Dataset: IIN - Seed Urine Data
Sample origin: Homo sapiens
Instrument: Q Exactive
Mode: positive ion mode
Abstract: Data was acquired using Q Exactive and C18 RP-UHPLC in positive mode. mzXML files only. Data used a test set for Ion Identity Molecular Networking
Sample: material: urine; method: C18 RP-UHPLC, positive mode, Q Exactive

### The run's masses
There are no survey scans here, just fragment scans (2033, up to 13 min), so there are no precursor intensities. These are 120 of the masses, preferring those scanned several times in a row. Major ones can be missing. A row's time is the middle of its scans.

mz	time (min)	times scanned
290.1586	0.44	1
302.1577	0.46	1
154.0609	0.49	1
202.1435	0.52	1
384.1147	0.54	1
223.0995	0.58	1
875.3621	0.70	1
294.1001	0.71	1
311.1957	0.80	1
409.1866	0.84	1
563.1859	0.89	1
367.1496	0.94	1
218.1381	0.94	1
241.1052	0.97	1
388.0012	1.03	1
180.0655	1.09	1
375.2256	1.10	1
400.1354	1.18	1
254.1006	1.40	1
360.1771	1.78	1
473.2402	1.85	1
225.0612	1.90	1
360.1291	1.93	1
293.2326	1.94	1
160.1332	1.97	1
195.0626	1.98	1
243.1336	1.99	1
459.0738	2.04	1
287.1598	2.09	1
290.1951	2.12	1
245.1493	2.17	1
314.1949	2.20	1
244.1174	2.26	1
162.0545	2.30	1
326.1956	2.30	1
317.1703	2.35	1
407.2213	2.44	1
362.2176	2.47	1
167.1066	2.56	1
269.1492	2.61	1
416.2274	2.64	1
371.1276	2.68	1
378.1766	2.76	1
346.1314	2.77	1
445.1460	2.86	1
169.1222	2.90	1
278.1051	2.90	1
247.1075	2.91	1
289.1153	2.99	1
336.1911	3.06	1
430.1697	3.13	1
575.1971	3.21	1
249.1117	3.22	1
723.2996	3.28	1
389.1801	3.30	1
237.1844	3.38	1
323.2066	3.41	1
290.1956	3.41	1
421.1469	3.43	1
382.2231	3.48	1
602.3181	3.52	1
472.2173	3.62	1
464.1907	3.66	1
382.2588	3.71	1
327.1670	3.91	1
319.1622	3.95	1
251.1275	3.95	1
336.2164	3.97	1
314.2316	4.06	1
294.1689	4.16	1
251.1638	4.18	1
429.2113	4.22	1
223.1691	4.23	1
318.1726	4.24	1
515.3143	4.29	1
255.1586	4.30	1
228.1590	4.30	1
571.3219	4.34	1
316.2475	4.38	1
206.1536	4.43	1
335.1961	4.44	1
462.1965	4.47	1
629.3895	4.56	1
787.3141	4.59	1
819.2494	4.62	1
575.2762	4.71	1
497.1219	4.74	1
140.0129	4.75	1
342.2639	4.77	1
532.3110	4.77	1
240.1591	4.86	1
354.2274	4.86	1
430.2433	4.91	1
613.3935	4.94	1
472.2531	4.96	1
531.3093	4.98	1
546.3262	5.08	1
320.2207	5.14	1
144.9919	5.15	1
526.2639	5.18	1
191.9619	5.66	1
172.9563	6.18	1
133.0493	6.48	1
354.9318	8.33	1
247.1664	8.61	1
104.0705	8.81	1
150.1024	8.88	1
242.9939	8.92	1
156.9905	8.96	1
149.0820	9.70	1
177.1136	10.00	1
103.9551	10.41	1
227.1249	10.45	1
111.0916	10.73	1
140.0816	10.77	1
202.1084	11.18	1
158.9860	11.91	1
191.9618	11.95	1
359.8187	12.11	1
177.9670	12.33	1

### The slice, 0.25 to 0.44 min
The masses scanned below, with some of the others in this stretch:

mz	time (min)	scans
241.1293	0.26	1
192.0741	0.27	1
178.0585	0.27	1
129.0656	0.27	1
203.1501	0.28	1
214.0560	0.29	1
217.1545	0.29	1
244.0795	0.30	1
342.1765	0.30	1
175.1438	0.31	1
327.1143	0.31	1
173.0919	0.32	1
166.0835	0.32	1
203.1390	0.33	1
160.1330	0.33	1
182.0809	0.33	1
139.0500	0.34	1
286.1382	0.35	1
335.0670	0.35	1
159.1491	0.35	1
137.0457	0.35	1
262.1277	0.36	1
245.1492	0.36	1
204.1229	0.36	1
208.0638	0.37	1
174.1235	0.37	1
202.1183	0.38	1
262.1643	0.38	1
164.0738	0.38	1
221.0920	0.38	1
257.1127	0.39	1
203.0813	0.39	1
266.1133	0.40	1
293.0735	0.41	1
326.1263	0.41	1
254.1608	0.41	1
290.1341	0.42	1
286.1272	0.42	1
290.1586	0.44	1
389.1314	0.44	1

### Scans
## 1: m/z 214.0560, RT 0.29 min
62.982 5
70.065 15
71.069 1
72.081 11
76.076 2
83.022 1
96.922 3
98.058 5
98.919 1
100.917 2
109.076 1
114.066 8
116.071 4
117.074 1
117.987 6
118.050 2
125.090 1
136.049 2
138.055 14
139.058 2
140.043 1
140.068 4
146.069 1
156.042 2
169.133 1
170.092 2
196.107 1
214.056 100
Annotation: Small ions: 114.066 C4H8N3O+. No confident formula. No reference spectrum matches.

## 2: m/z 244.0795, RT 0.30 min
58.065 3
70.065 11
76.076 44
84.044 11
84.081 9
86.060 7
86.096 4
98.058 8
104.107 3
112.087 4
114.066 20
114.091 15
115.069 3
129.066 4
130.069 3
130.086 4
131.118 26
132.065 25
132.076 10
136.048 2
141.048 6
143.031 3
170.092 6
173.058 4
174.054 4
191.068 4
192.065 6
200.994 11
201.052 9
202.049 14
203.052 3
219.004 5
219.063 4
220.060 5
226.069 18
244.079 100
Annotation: Ion C8H15NNaO6+, likely [M+Na]+ of C8H15NO6; structure open. (p = 0.89).
Annotated peaks: 58.065 C3H8N+ | 70.065 C4H8N+ | 76.076 C3H10NO+ | 84.044 C4H6NO+ | 84.081 C5H10N+ | 86.060 C4H8NO+ | 86.096 C5H12N+ | 98.058 C3H9NNaO+ | 104.107 C5H14NO+ | 114.091 C6H12NO+ | 130.086 C6H12NO2+ | 132.065 C5H10NO3+ | 143.031 C4H8NaO4+ | 226.069 C8H13NNaO5+ | 244.079 C8H15NNaO6+ precursor
Chance of each structure for C8H15NO6 [M+Na]+: N-acetylglucosamine, CC(=O)NC1C(O)OC(CO)C(O)C1O: 6% | N-Acetyl-D-Mannosamine, CC(=O)NC(C=O)C(O)C(O)C(O)CO: 5% | not listed: 89%

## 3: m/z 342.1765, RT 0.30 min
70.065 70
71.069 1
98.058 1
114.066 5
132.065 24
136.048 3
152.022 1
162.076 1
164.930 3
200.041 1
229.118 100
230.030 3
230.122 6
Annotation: Ion formula probably C14H24N5O5+. (p = 0.57).
Annotated peaks: 70.065 C4H8N+ | 114.066 C4H8N3O+ | 132.065 C5H10NO3+ | 229.118 C10H17N2O4+

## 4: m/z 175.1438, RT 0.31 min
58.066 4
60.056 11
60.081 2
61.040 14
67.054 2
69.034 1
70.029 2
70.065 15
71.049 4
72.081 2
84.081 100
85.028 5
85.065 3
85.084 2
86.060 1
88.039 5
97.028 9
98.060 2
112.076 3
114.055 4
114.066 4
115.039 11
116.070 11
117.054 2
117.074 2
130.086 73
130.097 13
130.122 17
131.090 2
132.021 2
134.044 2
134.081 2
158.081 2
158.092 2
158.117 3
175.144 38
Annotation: Ion C8H19N2O2+, likely [M+H]+ of C8H18N2O2; structure open. (p = 0.80).
Annotated peaks: 70.065 C4H8N+ | 71.049 C4H7O+ | 84.081 C5H10N+ | 85.028 C4H5O2+ | 88.039 C3H6NO2+ | 116.070 C5H10NO2+ | 130.086 C6H12NO2+ | 130.122 C7H16NO+ | 175.144 C8H19N2O2+ precursor

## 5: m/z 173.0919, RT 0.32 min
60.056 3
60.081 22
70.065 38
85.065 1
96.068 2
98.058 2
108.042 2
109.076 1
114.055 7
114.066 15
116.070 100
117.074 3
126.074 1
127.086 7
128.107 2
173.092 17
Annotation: Ion C7H13N2O3+, likely [M+H]+ of C7H12N2O3; structure open. (p = 0.96). Likely class: Carboxylic acids and derivatives.
Annotated peaks: 60.081 C3H10N+ | 70.065 C4H8N+ | 114.055 C5H8NO2+ | 116.070 C5H10NO2+ | 127.086 C6H11N2O+ | 173.092 C7H13N2O3+ precursor
Chance of each structure for C7H12N2O3 [M+H]+: Glycyl-L-proline, NCC(=O)N1CCCC1C(=O)O: 46% | not listed: 54%

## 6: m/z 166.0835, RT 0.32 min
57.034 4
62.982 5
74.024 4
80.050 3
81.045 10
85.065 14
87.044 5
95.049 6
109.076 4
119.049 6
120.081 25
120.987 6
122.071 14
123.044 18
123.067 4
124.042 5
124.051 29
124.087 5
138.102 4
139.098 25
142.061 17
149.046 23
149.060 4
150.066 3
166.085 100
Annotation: Ion formula C7H13NNaO2+; adduct and structure open. This ion alone may not settle the call.

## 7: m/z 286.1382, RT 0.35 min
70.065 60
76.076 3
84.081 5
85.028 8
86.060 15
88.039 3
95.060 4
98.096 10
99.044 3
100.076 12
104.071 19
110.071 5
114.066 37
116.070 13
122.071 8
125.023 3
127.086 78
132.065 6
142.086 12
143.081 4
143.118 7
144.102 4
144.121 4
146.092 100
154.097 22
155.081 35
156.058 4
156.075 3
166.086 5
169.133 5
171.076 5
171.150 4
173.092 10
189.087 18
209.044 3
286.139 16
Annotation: Ion formula probably C12H20N3O5+. A better scan would help confirm this. (p = 0.71).
Annotated peaks: 70.065 C4H8N+ | 84.081 C5H10N+ | 85.028 C4H5O2+ | 86.060 C4H8NO+ | 98.096 C6H12N+ | 100.076 C5H10NO+ | 104.071 C4H10NO2+ | 110.071 C5H8N3+ | 114.066 C4H8N3O+ | 116.070 C5H10NO2+ | 122.071 C6H8N3+ | 127.086 C6H11N2O+ | 132.065 C5H10NO3+ | 142.086 C7H12NO2+ | 143.081 C6H11N2O2+ | 143.118 C7H15N2O+ | 146.092 C5H12N3O2+ | 154.097 C7H12N3O+ | 155.081 C7H11N2O2+ | 166.086 C9H12NO2+ | 169.133 C9H17N2O+ | 171.076 C7H11N2O3+ | 173.092 C7H13N2O3+ | 189.087 C7H13N2O4+ | 286.139 C12H20N3O5+ precursor
Chance of each structure for C12H19N3O5 [M+H]+: CC(=O)NCCc1cn(C2OC(CO)C(O)C2O)cn1 (in silico): 11% | not listed: 89%

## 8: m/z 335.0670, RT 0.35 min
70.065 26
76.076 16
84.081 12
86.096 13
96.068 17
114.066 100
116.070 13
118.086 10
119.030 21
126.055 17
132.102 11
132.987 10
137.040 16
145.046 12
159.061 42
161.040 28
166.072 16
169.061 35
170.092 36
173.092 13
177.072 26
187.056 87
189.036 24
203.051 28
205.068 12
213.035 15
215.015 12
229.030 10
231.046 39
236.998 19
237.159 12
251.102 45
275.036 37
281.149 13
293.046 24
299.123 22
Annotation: Small ions: 173.092 C7H13N2O3+, 170.092 C7H12N3O2+, 169.061 C7H9N2O3+, 166.072 C6H8N5O+, 132.102 C6H14NO2+, 126.055 C6H8NO2+, 118.086 C5H12NO2+, 116.070 C5H10NO2+, 114.066 C4H8N3O+, 86.096 C5H12N+, 84.081 C5H10N+, 76.076 C3H10NO+, 70.065 C4H8N+. Commonly read as 70.065 (proline immonium), though other structures fit. No confident formula. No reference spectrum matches.

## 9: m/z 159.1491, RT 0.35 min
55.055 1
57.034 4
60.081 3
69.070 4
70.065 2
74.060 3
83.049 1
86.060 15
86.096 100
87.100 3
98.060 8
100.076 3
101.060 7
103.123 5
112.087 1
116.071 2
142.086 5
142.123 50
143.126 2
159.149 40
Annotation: Putatively C3:0 Cadaverine (C8H18N2O, [M+H]+): CCC(=O)NCCCCCN.
Annotated peaks: 57.034 C3H5O+ | 60.081 C3H10N+ | 69.070 C5H9+ | 74.060 C3H8NO+ | 86.060 C4H8NO+ (*CNC(=O)CC) | 86.096 C5H12N+ (*CCCCCN) | 103.123 C5H15N2+ (*NCCCCCN) | 142.123 C8H16NO+ | 159.149 C8H19N2O+ precursor

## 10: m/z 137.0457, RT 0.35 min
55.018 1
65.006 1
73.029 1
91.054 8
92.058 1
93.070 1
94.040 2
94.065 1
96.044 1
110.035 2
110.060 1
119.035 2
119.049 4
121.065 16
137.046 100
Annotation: Ion formula C5H5N4O+; adduct and structure open.

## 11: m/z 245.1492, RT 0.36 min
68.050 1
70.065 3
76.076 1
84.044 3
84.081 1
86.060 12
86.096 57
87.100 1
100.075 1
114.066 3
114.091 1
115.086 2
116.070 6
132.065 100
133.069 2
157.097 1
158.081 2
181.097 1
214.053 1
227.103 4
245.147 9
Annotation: [M+H]+ of C11H20N2O4; a weak lead is CC(C)CC(N)C(=O)N1CC(O)CC1C(=O)O or something close to it. (p = 0.70). Likely class: Carboxylic acids and derivatives.
Annotated peaks: 86.060 C4H8NO+ | 86.096 C5H12N+ | 116.070 C5H10NO2+ | 132.065 C5H10NO3+ | 245.147 C11H21N2O4+ precursor

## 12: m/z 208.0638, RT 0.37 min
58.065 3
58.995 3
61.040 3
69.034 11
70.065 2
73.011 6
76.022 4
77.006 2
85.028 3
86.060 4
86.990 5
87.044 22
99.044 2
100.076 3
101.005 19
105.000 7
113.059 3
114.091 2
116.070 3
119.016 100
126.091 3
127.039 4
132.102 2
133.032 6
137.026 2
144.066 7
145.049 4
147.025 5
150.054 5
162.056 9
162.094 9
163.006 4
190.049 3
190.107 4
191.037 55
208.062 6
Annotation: Ion formula C7H14NO4S+; adduct and structure open. (p = 1.00).
Annotated peaks: 69.034 C4H5O+ | 73.011 C3H5S+ | 86.990 C3H3OS+ | 87.044 C4H7O2+ | 101.005 C4H5OS+ | 105.000 C3H5O2S+ | 119.016 C4H7O2S+ | 133.032 C5H9O2S+ | 144.066 C6H10NO3+ | 163.006 C5H7O4S+ | 191.037 C7H11O4S+ | 208.062 C7H14NO4S+ precursor

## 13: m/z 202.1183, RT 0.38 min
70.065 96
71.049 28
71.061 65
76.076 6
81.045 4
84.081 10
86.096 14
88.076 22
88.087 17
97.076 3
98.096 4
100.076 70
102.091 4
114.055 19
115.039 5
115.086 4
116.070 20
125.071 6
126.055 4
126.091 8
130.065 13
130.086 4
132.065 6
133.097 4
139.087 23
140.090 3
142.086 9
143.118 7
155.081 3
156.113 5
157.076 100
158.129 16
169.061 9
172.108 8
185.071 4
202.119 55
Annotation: Ion formula C8H16N3O3+; adduct and structure open. (p = 1.00).
Annotated peaks: 70.065 C4H8N+ | 71.049 C4H7O+ | 71.061 C3H7N2+ | 76.076 C3H10NO+ | 84.081 C5H10N+ | 86.096 C5H12N+ | 88.076 C4H10NO+ | 88.087 C3H10N3+ | 100.076 C5H10NO+ | 102.091 C5H12NO+ | 114.055 C5H8NO2+ | 115.039 C5H7O3+ | 115.086 C5H11N2O+ | 116.070 C5H10NO2+ | 125.071 C6H9N2O+ | 126.055 C6H8NO2+ | 126.091 C7H12NO+ | 132.065 C5H10NO3+ | 139.087 C7H11N2O+ | 142.086 C7H12NO2+ | 143.118 C7H15N2O+ | 156.113 C7H14N3O+ | 158.129 C7H16N3O+ | 172.108 C7H14N3O2+ | 202.119 C8H16N3O3+ precursor
Chance of each structure for C8H15N3O3 [M+H]+: 5-(3,3'-dimethylguanidino)-2-oxopentanoate, CN=C(NC)NCCCC(=O)C(=O)O: 26% | 2-Oxo-5-(3,3-dimethylguanidine-1-yl)pentanoic acid, CN(C)C(N)=NCCCC(=O)C(=O)O: 16% | not listed: 58%

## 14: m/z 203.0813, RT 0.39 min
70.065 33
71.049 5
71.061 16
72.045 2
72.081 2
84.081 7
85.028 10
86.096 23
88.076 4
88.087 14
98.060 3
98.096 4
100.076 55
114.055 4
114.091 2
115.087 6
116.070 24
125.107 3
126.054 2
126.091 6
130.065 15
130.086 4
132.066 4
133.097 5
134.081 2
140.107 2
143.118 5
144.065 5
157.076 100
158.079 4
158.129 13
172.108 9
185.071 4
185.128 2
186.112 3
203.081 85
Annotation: Ion formula C11H11N2O2+; adduct and structure open.

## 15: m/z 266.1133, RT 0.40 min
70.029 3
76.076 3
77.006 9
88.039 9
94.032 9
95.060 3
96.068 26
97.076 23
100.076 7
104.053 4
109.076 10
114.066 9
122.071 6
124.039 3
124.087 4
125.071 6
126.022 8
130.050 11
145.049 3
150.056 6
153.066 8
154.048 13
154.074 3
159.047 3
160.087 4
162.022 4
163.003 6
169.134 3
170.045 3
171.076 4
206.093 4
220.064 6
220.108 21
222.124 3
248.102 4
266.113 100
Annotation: Ion C12H16N3O4+, likely [M+H]+ of C12H15N3O4; structure open. (p = 0.88). Likely class: Carboxylic acids and derivatives.
Annotated peaks: 70.029 C3H4NO+ | 76.076 C3H10NO+ | 88.039 C3H6NO2+ | 95.060 C5H7N2+ | 97.076 C5H9N2+ | 100.076 C5H10NO+ | 109.076 C6H9N2+ | 114.066 C4H8N3O+ | 122.071 C6H8N3+ | 124.039 C6H6NO2+ | 124.087 C6H10N3+ | 125.071 C6H9N2O+ | 130.050 C5H8NO3+ | 145.049 C6H9O4+ | 153.066 C7H9N2O2+ | 154.074 C7H10N2O2+• | 160.087 C9H10N3+ | 170.045 C7H8NO4+ | 171.076 C7H11N2O3+ | 206.093 C10H12N3O2+ | 220.108 C11H14N3O2+ | 222.124 C11H16N3O2+ | 248.102 C12H14N3O3+ | 266.113 C12H16N3O4+ precursor

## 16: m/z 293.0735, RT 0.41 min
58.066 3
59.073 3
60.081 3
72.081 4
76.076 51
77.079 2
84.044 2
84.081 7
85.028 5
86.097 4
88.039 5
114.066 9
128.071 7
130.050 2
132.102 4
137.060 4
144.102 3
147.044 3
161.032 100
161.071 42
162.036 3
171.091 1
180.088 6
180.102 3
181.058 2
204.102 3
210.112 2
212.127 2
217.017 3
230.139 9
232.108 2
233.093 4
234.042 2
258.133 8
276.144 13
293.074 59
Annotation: Ion formula probably C11H14N2NaO6+. (p = 0.51).
Annotated peaks: 72.081 C4H10N+ | 76.076 C3H10NO+ | 84.081 C5H10N+ | 85.028 C4H5O2+ | 88.039 C3H6NO2+ | 128.071 C6H10NO2+ | 137.060 C8H9O2+ | 161.032 C6H6N2NaO2+ | 161.071 C9H9N2O+ | 293.074 C11H14N2NaO6+ precursor

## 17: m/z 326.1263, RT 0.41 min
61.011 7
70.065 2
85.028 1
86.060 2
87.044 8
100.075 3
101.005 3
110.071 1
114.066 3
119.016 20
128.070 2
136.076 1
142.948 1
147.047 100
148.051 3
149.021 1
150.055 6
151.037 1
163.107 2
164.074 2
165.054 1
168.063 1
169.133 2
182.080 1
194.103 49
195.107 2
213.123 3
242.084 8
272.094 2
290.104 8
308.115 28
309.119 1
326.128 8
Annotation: Ion C12H24NO7S+, likely [M+H]+ of C12H23NO7S; structure open. A better scan would help confirm this. (p = 0.81).
Annotated peaks: 61.011 C2H5S+ | 87.044 C4H7O2+ | 119.016 C4H7O2S+ | 147.047 C6H11O2S+ | 150.055 C8H8NO2+ | 242.084 C11H16NO3S+ | 290.104 C12H20NO5S+ | 308.115 C12H22NO6S+ | 326.128 C12H24NO7S+ precursor

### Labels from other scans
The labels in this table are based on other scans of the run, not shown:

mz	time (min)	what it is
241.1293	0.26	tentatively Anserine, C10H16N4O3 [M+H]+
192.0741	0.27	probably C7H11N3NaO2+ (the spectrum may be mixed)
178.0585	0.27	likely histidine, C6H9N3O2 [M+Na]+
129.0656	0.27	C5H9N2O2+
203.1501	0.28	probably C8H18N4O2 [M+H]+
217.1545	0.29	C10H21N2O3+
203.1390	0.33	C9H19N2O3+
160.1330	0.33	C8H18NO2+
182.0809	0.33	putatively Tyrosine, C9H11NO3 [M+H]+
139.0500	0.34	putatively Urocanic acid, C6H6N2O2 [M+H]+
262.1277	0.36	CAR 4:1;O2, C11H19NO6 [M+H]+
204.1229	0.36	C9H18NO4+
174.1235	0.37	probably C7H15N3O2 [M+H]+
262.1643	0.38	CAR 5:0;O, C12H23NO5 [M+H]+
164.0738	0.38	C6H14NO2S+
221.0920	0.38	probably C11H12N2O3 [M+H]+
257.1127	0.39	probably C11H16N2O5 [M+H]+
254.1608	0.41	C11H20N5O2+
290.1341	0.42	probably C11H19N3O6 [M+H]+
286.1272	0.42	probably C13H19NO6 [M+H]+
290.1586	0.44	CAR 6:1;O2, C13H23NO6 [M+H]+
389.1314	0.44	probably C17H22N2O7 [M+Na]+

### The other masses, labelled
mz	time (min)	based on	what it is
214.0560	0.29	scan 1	not assigned
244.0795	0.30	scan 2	probably C8H15NO6 [M+Na]+
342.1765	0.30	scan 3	tentatively C14H24N5O5+
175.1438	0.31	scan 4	probably C8H18N2O2 [M+H]+
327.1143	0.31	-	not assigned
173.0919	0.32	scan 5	probably C7H12N2O3 [M+H]+
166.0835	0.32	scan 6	probably C7H13NNaO2+
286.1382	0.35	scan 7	tentatively C12H20N3O5+
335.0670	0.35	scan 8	not assigned
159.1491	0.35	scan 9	putatively C3:0 Cadaverine, C8H18N2O [M+H]+
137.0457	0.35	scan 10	probably C5H5N4O+
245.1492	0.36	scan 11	tentatively CC(C)CC(N)C(=O)N1CC(O)CC1C(=O)O or an isomer, C11H20N2O4 [M+H]+
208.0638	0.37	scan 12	C7H14NO4S+
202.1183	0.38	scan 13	C8H16N3O3+
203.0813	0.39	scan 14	probably C11H11N2O2+
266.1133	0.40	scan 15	probably C12H15N3O4 [M+H]+
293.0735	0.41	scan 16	tentatively C11H14N2NaO6+
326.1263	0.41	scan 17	probably C12H23NO7S [M+H]+